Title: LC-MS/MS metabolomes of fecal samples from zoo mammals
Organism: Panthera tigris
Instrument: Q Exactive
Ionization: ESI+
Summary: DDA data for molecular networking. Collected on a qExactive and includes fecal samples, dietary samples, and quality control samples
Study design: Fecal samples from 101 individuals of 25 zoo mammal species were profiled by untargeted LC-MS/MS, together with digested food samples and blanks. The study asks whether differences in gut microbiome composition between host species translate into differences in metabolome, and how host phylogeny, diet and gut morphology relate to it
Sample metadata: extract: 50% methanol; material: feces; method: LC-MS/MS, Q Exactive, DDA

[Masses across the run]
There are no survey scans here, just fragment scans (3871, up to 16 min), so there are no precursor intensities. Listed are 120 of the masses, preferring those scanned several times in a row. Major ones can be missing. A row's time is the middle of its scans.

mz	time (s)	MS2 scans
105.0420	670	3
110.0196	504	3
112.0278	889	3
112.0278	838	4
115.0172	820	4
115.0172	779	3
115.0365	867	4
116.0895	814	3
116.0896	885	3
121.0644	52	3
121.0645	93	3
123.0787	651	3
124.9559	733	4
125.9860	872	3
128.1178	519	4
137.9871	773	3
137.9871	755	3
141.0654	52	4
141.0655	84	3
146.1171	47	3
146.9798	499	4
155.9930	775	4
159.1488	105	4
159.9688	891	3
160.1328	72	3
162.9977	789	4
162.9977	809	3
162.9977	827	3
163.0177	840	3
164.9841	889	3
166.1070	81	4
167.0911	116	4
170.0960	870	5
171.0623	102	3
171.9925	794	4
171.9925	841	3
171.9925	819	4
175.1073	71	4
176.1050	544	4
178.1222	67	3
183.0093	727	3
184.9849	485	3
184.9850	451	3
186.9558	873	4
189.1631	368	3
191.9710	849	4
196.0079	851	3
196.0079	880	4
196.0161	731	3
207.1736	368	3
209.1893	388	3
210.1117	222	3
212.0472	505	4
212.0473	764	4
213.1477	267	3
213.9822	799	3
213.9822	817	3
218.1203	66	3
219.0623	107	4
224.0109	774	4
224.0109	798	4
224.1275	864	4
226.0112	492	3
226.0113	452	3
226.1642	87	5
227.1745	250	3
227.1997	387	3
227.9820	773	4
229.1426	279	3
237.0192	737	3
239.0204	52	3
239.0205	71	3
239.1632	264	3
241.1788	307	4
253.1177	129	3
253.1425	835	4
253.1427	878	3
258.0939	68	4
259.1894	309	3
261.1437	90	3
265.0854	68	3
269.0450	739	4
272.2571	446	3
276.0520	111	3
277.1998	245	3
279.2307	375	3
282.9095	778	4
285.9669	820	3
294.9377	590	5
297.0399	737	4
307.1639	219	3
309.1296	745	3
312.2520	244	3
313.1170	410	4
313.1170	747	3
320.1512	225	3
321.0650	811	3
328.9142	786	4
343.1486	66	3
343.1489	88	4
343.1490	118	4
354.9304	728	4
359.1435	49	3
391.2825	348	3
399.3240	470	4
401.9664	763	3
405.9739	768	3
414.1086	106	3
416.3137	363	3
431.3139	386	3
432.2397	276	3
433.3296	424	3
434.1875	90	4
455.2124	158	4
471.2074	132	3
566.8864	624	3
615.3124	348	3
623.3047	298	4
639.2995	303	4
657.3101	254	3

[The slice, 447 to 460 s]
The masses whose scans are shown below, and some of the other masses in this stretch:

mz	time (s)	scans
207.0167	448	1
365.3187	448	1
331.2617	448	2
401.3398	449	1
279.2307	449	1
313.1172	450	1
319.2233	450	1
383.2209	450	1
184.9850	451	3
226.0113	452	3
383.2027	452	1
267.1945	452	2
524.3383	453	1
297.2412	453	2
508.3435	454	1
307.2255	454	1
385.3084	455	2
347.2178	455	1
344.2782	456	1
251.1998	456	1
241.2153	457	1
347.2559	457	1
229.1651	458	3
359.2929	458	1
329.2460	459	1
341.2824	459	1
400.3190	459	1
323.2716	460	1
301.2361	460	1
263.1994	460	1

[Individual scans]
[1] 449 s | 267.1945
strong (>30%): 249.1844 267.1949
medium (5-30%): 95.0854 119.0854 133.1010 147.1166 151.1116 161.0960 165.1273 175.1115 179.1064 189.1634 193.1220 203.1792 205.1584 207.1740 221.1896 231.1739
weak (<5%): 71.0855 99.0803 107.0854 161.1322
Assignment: C16H27O3+; most likely C16H26O3 as [M+H]+. No structure assigned. Estimated probability 0.71.
Peak assignments:
- 267.1949 C16H27O3+ precursor
- 249.1844 C16H25O2+ loss of H2O
- 231.1739 C16H23O+ loss of 2 H2O
- 221.1896 C15H25O+ loss of CH2O2
- 207.1740 C14H23O+ loss of C2H4O2
- 205.1584 C14H21O+ loss of C2H6O2
- 203.1792 C15H23+ loss of CH2O2 + H2O
- 193.1220 C12H17O2+ loss of C4H10O
- 189.1634 C14H21+ loss of C2H6O3
- 179.1064 C11H15O2+ loss of C5H12O
- 165.1273 C11H17O+ loss of C5H10O2
- 161.1322 C12H17+ loss of C4H10O3
- 151.1116 C10H15O+ loss of C6H12O2
- 147.1166 C11H15+ loss of C5H12O3
- 133.1010 C10H13+ loss of C6H14O3
- 119.0854 C9H11+ loss of C7H16O3
- 107.0854 C8H11+ loss of C8H16O3
- 99.0803 C6H11O+ loss of C10H16O2
- 95.0854 C7H11+ loss of C9H16O3
- 71.0855 C5H11+ loss of C11H16O3
Candidates for C16H26O3 [M+H]+, with the chance of each:
- 3,4-Dimethyl-5-pentyl-2-furanpentanoic acid, CCCCCc1oc(CCCCC(=O)O)c(C)c1C, p=19%
- 3,4-Dimethyl-5-propyl-2-furanheptanoic acid, CCCc1oc(CCCCCCC(=O)O)c(C)c1C, p=9%
- 5-Hexyl-2-furanhexanoic acid, CCCCCCc1ccc(CCCCCC(=O)O)o1, p=3%
- other, p=69%

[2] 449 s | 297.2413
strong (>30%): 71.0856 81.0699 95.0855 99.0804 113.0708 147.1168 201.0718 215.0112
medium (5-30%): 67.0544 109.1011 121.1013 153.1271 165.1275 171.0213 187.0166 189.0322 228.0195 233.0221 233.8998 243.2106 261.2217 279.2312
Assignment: A weak lead: FA 18:2;O, C18H32O3, [M+H]+. Estimated probability 0.64.
Peak assignments:
- 279.2312 C18H31O2+ loss of H2O
- 261.2217 C18H29O+ loss of 2 H2O
- 243.2106 C18H27+ loss of 3 H2O
- 165.1275 C11H17O+ loss of C7H16O2
- 153.1271 C10H17O+ loss of C8H16O2
- 147.1168 C11H15+
- 121.1013 C9H13+ loss of C9H20O3
- 109.1011 C8H13+ loss of C10H20O3
- 99.0804 C6H11O+ loss of C12H22O2
- 95.0855 C7H11+
- 81.0699 C6H9+
- 71.0856 C5H11+
- 67.0544 C5H7+

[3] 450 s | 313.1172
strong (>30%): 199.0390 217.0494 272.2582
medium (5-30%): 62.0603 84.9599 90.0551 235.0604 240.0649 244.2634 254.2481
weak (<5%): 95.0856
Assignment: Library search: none. No formula scored well. Small ions: 90.0551 C3H8NO2+, 62.0603 C2H8NO+.

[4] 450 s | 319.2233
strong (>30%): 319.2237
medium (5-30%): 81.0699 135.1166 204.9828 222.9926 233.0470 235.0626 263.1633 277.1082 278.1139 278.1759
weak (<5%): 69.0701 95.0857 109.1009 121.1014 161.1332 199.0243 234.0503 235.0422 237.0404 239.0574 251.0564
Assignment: Appears at about the same time as scan 2, and the two masses fit one molecule, C18H32O3, as [M+H]+ there and [M+Na]+ here. From this scan alone: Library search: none. No formula scored well. Small ions: 135.1166 C10H15+, 121.1014 C9H13+, 109.1009 C8H13+, 95.0857 C7H11+, 81.0699 C6H9+, 69.0701 C5H9+.

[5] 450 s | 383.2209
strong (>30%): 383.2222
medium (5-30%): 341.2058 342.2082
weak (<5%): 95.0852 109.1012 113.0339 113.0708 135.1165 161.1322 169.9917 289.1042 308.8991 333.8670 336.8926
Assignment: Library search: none. No formula scored well. Small ions: 161.1322 C12H17+, 135.1165 C10H15+, 113.0708 C5H9N2O+, 109.1012 C8H13+, 95.0852 C7H11+.

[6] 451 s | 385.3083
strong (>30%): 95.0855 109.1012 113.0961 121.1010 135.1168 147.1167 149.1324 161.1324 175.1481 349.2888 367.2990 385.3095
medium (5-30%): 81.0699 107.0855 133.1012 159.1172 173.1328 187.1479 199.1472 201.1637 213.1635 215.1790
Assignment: The ion is C26H41O2+. Estimated probability 0.99. Likely class: Steroids and steroid derivatives.
Peak assignments:
- 385.3095 C26H41O2+ precursor
- 367.2990 C26H39O+ loss of H2O
- 349.2888 C26H37+ loss of 2 H2O
- 215.1790 C16H23+ loss of C10H18O2
- 213.1635 C16H21+ loss of C10H20O2
- 201.1637 C15H21+ loss of C11H20O2
- 199.1472 C15H19+ loss of C11H22O2
- 187.1479 C14H19+ loss of C12H22O2
- 175.1481 C13H19+
- 173.1328 C13H17+
- 161.1324 C12H17+
- 159.1172 C12H15+
- 149.1324 C11H17+
- 147.1167 C11H15+
- 135.1168 C10H15+
- 133.1012 C10H13+
- 121.1010 C9H13+
- 113.0961 C7H13O+
- 109.1012 C8H13+
- 107.0855 C8H11+
- 95.0855 C7H11+
- 81.0699 C6H9+

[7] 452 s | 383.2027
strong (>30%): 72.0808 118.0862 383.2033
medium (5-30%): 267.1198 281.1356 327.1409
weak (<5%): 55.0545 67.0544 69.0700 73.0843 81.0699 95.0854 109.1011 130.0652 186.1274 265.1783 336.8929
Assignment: The ion is C18H32NaO7+.

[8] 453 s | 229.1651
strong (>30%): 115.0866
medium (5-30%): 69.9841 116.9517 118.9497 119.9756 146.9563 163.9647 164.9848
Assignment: The ion is C10H21N4O2+. Estimated probability 0.99.
Peak assignments:
- 115.0866 C5H11N2O+ loss of C5H10N2O

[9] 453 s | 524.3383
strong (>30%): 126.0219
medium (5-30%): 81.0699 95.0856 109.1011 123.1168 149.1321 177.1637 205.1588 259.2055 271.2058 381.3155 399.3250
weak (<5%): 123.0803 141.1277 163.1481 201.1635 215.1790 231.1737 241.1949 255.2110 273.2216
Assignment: C29H50NO5S+; most likely C29H49NO5S as [M+H]+. No structure assigned. Estimated probability 0.88.
Peak assignments:
- 399.3250 C27H43O2+ loss of C2H7NO3S
- 381.3155 C27H41O+
- 273.2216 C19H29O+
- 271.2058 C19H27O+
- 259.2055 C18H27O+
- 255.2110 C19H27+
- 241.1949 C18H25+
- 215.1790 C16H23+
- 205.1588 C14H21O+
- 177.1637 C13H21+
- 163.1481 C12H19+
- 149.1321 C11H17+
- 126.0219 C2H8NO3S+
- 123.1168 C9H15+
- 123.0803 C8H11O+
- 109.1011 C8H13+
- 95.0856 C7H11+
- 81.0699 C6H9+
Candidates for C29H49NO5S [M+H]+, with the chance of each:
- CC(CCCC(C)C1CCC2C3CCC4CC(=O)CCC4(C)C3CCC12C)C(=O)NCCS(=O)(=O)O (in silico), p=13%
- other, p=87%

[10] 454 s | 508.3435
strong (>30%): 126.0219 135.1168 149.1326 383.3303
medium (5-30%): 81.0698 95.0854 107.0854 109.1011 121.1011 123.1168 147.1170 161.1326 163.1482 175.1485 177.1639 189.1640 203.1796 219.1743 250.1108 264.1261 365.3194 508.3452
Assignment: Level 3: related to the [M+H-H2O]+ ion of Taurolithocholic acid, CC(CCC(O)=NCCS(=O)(=O)O)C1CCC2C3CCC4CC(O)CCC4(C)C3CCC12C, with +C3H6 (+42.0470 Da). Ion formula C29H50NO4S+. The scaffold is a hypothesis.
Peak assignments:
- 508.3452 C29H50NO4S+ precursor
- 383.3303 C27H43O+ loss of C2H7NO3S
- 365.3194 C27H41+
- 250.1108 C10H20NO4S+
- 219.1743 C15H23O+
- 203.1796 C15H23+
- 189.1640 C14H21+
- 177.1639 C13H21+
- 175.1485 C13H19+
- 163.1482 C12H19+
- 161.1326 C12H17+
- 149.1326 C11H17+
- 147.1170 C11H15+
- 135.1168 C10H15+
- 126.0219 C2H8NO3S+
- 123.1168 C9H15+
- 121.1011 C9H13+
- 109.1011 C8H13+
- 107.0854 C8H11+
- 95.0854 C7H11+
- 81.0698 C6H9+

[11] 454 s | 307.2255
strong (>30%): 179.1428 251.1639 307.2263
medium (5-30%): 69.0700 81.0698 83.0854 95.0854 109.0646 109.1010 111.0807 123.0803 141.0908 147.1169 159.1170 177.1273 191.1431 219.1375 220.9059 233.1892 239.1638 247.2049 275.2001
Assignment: The ion is C19H31O3+. Estimated probability 0.99.
Peak assignments:
- 307.2263 C19H31O3+ precursor
- 275.2001 C18H27O2+ loss of CH4O
- 251.1639 C15H23O3+ loss of C4H8
- 247.2049 C17H27O+ loss of C2H4O2
- 239.1638 C14H23O3+ loss of C5H8
- 233.1892 C16H25O+ loss of C3H6O2
- 219.1375 C14H19O2+ loss of C5H12O
- 191.1431 C13H19O+ loss of C6H12O2
- 179.1428 C12H19O+ loss of C7H12O2
- 177.1273 C12H17O+ loss of C7H14O2
- 159.1170 C12H15+ loss of C7H16O3
- 147.1169 C11H15+ loss of C8H16O3
- 141.0908 C8H13O2+ loss of C11H18O
- 123.0803 C8H11O+ loss of C11H20O2
- 111.0807 C7H11O+ loss of C12H20O2
- 109.1010 C8H13+ loss of C11H18O3
- 109.0646 C7H9O+ loss of C12H22O2
- 95.0854 C7H11+
- 83.0854 C6H11+
- 81.0698 C6H9+
- 69.0700 C5H9+

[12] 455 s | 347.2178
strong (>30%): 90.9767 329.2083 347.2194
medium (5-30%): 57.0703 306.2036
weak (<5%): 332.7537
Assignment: Tentative composition C19H32NaO4+. Estimated probability 0.55.
Peak assignments:
- 347.2194 C19H32NaO4+ precursor
- 329.2083 C19H30NaO3+ loss of H2O
- 57.0703 C4H9+

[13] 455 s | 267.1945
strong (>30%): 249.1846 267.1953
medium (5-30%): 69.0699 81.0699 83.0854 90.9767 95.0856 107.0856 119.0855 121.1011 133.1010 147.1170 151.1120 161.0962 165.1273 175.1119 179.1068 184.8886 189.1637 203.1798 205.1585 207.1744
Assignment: The ion is C16H27O3+. Estimated probability 1.00.
Peak assignments:
- 267.1953 C16H27O3+ precursor
- 249.1846 C16H25O2+ loss of H2O
- 207.1744 C14H23O+ loss of C2H4O2
- 205.1585 C14H21O+ loss of C2H6O2
- 203.1798 C15H23+ loss of CH2O2 + H2O
- 189.1637 C14H21+ loss of C2H6O3
- 179.1068 C11H15O2+ loss of C5H12O
- 165.1273 C11H17O+ loss of C5H10O2
- 151.1120 C10H15O+ loss of C6H12O2
- 147.1170 C11H15+ loss of C5H12O3
- 133.1010 C10H13+ loss of C6H14O3
- 121.1011 C9H13+ loss of C7H14O3
- 119.0855 C9H11+ loss of C7H16O3
- 107.0856 C8H11+ loss of C8H16O3
- 95.0856 C7H11+ loss of C9H16O3
- 83.0854 C6H11+ loss of C10H16O3
- 81.0699 C6H9+ loss of C10H18O3
- 69.0699 C5H9+ loss of C11H18O3
Candidates for C16H26O3 [M+H]+, with the chance of each:
- 3,4-Dimethyl-5-pentyl-2-furanpentanoic acid, CCCCCc1oc(CCCCC(=O)O)c(C)c1C, p=8%
- 5-Hexyl-2-furanhexanoic acid, CCCCCCc1ccc(CCCCCC(=O)O)o1, p=8%
- 5-Pentyl-2-furanheptanoic acid, CCCCCc1ccc(CCCCCCC(=O)O)o1, p=5%
- other, p=79%

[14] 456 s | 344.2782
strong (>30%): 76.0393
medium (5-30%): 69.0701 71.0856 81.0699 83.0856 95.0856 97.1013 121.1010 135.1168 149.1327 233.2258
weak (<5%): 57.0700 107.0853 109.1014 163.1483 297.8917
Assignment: The ion is C19H38NO4+. Estimated probability 1.00. Likely class: Carboxylic acids and derivatives.
Peak assignments:
- 233.2258 C17H29+
- 149.1327 C11H17+
- 135.1168 C10H15+
- 121.1010 C9H13+
- 109.1014 C8H13+
- 97.1013 C7H13+
- 95.0856 C7H11+
- 83.0856 C6H11+
- 81.0699 C6H9+
- 76.0393 C2H6NO2+
- 71.0856 C5H11+
- 69.0701 C5H9+
- 57.0700 C4H9+

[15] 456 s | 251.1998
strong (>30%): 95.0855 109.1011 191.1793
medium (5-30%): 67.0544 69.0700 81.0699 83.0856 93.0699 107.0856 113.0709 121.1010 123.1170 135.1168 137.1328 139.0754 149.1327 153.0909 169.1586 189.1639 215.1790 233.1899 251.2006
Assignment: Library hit: Sclareolide; C16H26O2; [M+H]+; CC1(C)CCCC2(C)C1CCC1(C)OC(=O)CC12. Compound class: Organoheterocyclic compounds > Naphthofurans.
Peak assignments:
- 251.2006 C16H27O2+ precursor
- 233.1899 C16H25O+ loss of H2O
- 215.1790 C16H23+ loss of 2 H2O
- 191.1793 C14H23+ loss of C2H4O2
- 189.1639 C14H21+ loss of C2H6O2
- 153.0909 C9H13O2+ loss of C7H14
- 149.1327 C11H17+ loss of C5H10O2
- 139.0754 C8H11O2+ loss of C8H16
- 137.1328 C10H17+ loss of C6H10O2
- 135.1168 C10H15+ loss of C6H12O2
- 123.1170 C9H15+ loss of C7H12O2
- 121.1010 C9H13+ loss of C7H14O2
- 109.1011 C8H13+ loss of C8H14O2
- 107.0856 C8H11+ loss of C8H16O2
- 95.0855 C7H11+ loss of C9H16O2
- 93.0699 C7H9+ loss of C9H18O2
- 83.0856 C6H11+ loss of C10H16O2
- 81.0699 C6H9+ loss of C10H18O2
- 69.0700 C5H9+ loss of C11H18O2
- 67.0544 C5H7+ loss of C11H20O2

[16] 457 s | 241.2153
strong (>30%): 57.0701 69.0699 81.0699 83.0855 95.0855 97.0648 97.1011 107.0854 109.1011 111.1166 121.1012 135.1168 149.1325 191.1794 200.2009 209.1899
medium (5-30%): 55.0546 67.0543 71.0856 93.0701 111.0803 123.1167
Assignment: C15H29O2+; most likely C15H28O2 as [M+H]+. No structure assigned. Estimated probability 0.77. Likely class: Fatty Acyls.
Peak assignments:
- 209.1899 C14H25O+ loss of CH4O
- 191.1794 C14H23+
- 123.1167 C9H15+ loss of C6H14O2
- 121.1012 C9H13+
- 111.1166 C8H15+ loss of C7H14O2
- 111.0803 C7H11O+ loss of C8H18O
- 109.1011 C8H13+ loss of C7H16O2
- 107.0854 C8H11+
- 97.1011 C7H13+ loss of C8H16O2
- 97.0648 C6H9O+ loss of C9H20O
- 95.0855 C7H11+ loss of C8H18O2
- 93.0701 C7H9+
- 83.0855 C6H11+ loss of C9H18O2
- 81.0699 C6H9+ loss of C9H20O2
- 71.0856 C5H11+ loss of C10H18O2
- 69.0699 C5H9+ loss of C10H20O2
- 67.0543 C5H7+ loss of C10H22O2
- 57.0701 C4H9+ loss of C11H20O2
- 55.0546 C4H7+ loss of C11H22O2

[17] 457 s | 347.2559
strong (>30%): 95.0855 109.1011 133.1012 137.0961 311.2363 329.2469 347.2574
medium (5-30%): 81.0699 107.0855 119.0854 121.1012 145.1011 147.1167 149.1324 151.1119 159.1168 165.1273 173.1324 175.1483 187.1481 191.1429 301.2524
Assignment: The ion is C22H35O3+. Estimated probability 1.00.
Peak assignments:
- 347.2574 C22H35O3+ precursor
- 329.2469 C22H33O2+ loss of H2O
- 311.2363 C22H31O+ loss of 2 H2O
- 301.2524 C21H33O+ loss of CH2O2
- 191.1429 C13H19O+ loss of C9H16O2
- 187.1481 C14H19+ loss of C8H16O3
- 175.1483 C13H19+ loss of C9H16O3
- 173.1324 C13H17+ loss of C9H18O3
- 165.1273 C11H17O+ loss of C11H18O2
- 159.1168 C12H15+ loss of C10H20O3
- 151.1119 C10H15O+ loss of C12H20O2
- 149.1324 C11H17+ loss of C11H18O3
- 147.1167 C11H15+
- 145.1011 C11H13+
- 137.0961 C9H13O+
- 133.1012 C10H13+
- 121.1012 C9H13+
- 119.0854 C9H11+
- 109.1011 C8H13+
- 107.0855 C8H11+
- 95.0855 C7H11+
- 81.0699 C6H9+

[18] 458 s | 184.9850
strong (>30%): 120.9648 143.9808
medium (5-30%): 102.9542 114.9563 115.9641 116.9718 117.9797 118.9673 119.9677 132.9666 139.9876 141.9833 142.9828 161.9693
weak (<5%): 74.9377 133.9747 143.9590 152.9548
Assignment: Likely inorganic or metal-containing ion. Estimated probability 0.80.

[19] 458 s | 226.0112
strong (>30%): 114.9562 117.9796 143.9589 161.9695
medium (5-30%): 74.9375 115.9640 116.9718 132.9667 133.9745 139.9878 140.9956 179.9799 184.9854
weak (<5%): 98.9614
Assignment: Likely inorganic or metal-containing ion. Estimated probability 0.80.

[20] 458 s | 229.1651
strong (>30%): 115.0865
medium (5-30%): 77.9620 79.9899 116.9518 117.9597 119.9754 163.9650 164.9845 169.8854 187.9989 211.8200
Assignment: The ion is C10H21N4O2+. Estimated probability 0.99.
Peak assignments:
- 115.0865 C5H11N2O+ loss of C5H10N2O

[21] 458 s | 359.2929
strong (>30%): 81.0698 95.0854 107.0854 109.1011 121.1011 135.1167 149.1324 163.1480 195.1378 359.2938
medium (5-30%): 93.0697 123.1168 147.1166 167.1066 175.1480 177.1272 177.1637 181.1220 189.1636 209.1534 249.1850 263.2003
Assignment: The ion is C24H39O2+. Estimated probability 1.00. Likely class: Steroids and steroid derivatives.
Peak assignments:
- 359.2938 C24H39O2+ precursor
- 263.2003 C17H27O2+ loss of C7H12
- 249.1850 C16H25O2+ loss of C8H14
- 209.1534 C13H21O2+ loss of C11H18
- 195.1378 C12H19O2+ loss of C12H20
- 189.1636 C14H21+ loss of C10H18O2
- 181.1220 C11H17O2+ loss of C13H22
- 177.1637 C13H21+ loss of C11H18O2
- 177.1272 C12H17O+ loss of C12H22O
- 175.1480 C13H19+ loss of C11H20O2
- 167.1066 C10H15O2+ loss of C14H24
- 163.1480 C12H19+ loss of C12H20O2
- 149.1324 C11H17+
- 147.1166 C11H15+
- 135.1167 C10H15+
- 123.1168 C9H15+
- 121.1011 C9H13+
- 109.1011 C8H13+
- 107.0854 C8H11+
- 95.0854 C7H11+
- 93.0697 C7H9+
- 81.0698 C6H9+

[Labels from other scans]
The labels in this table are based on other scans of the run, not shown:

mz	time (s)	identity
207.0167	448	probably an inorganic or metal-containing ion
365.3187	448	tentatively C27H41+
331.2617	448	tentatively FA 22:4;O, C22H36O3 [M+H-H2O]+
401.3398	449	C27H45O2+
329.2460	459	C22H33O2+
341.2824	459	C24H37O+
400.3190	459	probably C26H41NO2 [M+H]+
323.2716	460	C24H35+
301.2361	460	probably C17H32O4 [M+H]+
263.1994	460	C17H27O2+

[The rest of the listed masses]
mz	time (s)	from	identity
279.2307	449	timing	probably [M+H-H2O]+ of the molecule that gives 297.2412 (tentatively FA 18:2;O)
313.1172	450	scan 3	unknown
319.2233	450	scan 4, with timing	probably [M+Na]+ of the molecule that gives 297.2412 (tentatively FA 18:2;O)
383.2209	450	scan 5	unknown
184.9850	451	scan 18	probably an inorganic or metal-containing ion
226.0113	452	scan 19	probably an inorganic or metal-containing ion
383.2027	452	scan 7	probably C18H32NaO7+
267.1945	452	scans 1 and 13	probably C16H26O3 [M+H]+
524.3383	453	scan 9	probably C29H49NO5S [M+H]+
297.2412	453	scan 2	tentatively FA 18:2;O, C18H32O3 [M+H]+
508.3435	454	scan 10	C29H50NO4S+
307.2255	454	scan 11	C19H31O3+
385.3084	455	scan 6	C26H41O2+
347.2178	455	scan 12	tentatively C19H32NaO4+
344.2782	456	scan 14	C19H38NO4+
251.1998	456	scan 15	putatively Sclareolide, C16H26O2 [M+H]+
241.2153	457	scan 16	probably C15H28O2 [M+H]+
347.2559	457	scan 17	C22H35O3+
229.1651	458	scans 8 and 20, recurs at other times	C10H21N4O2+ (perhaps background, or a peak's tail)
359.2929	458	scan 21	C24H39O2+

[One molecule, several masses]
- At 453 s, 3 masses probably come from one molecule, tentatively FA 18:2;O (C18H32O3): 297.2412 [M+H]+, 319.2233 [M+Na]+ and 279.2307 [M+H-H2O]+.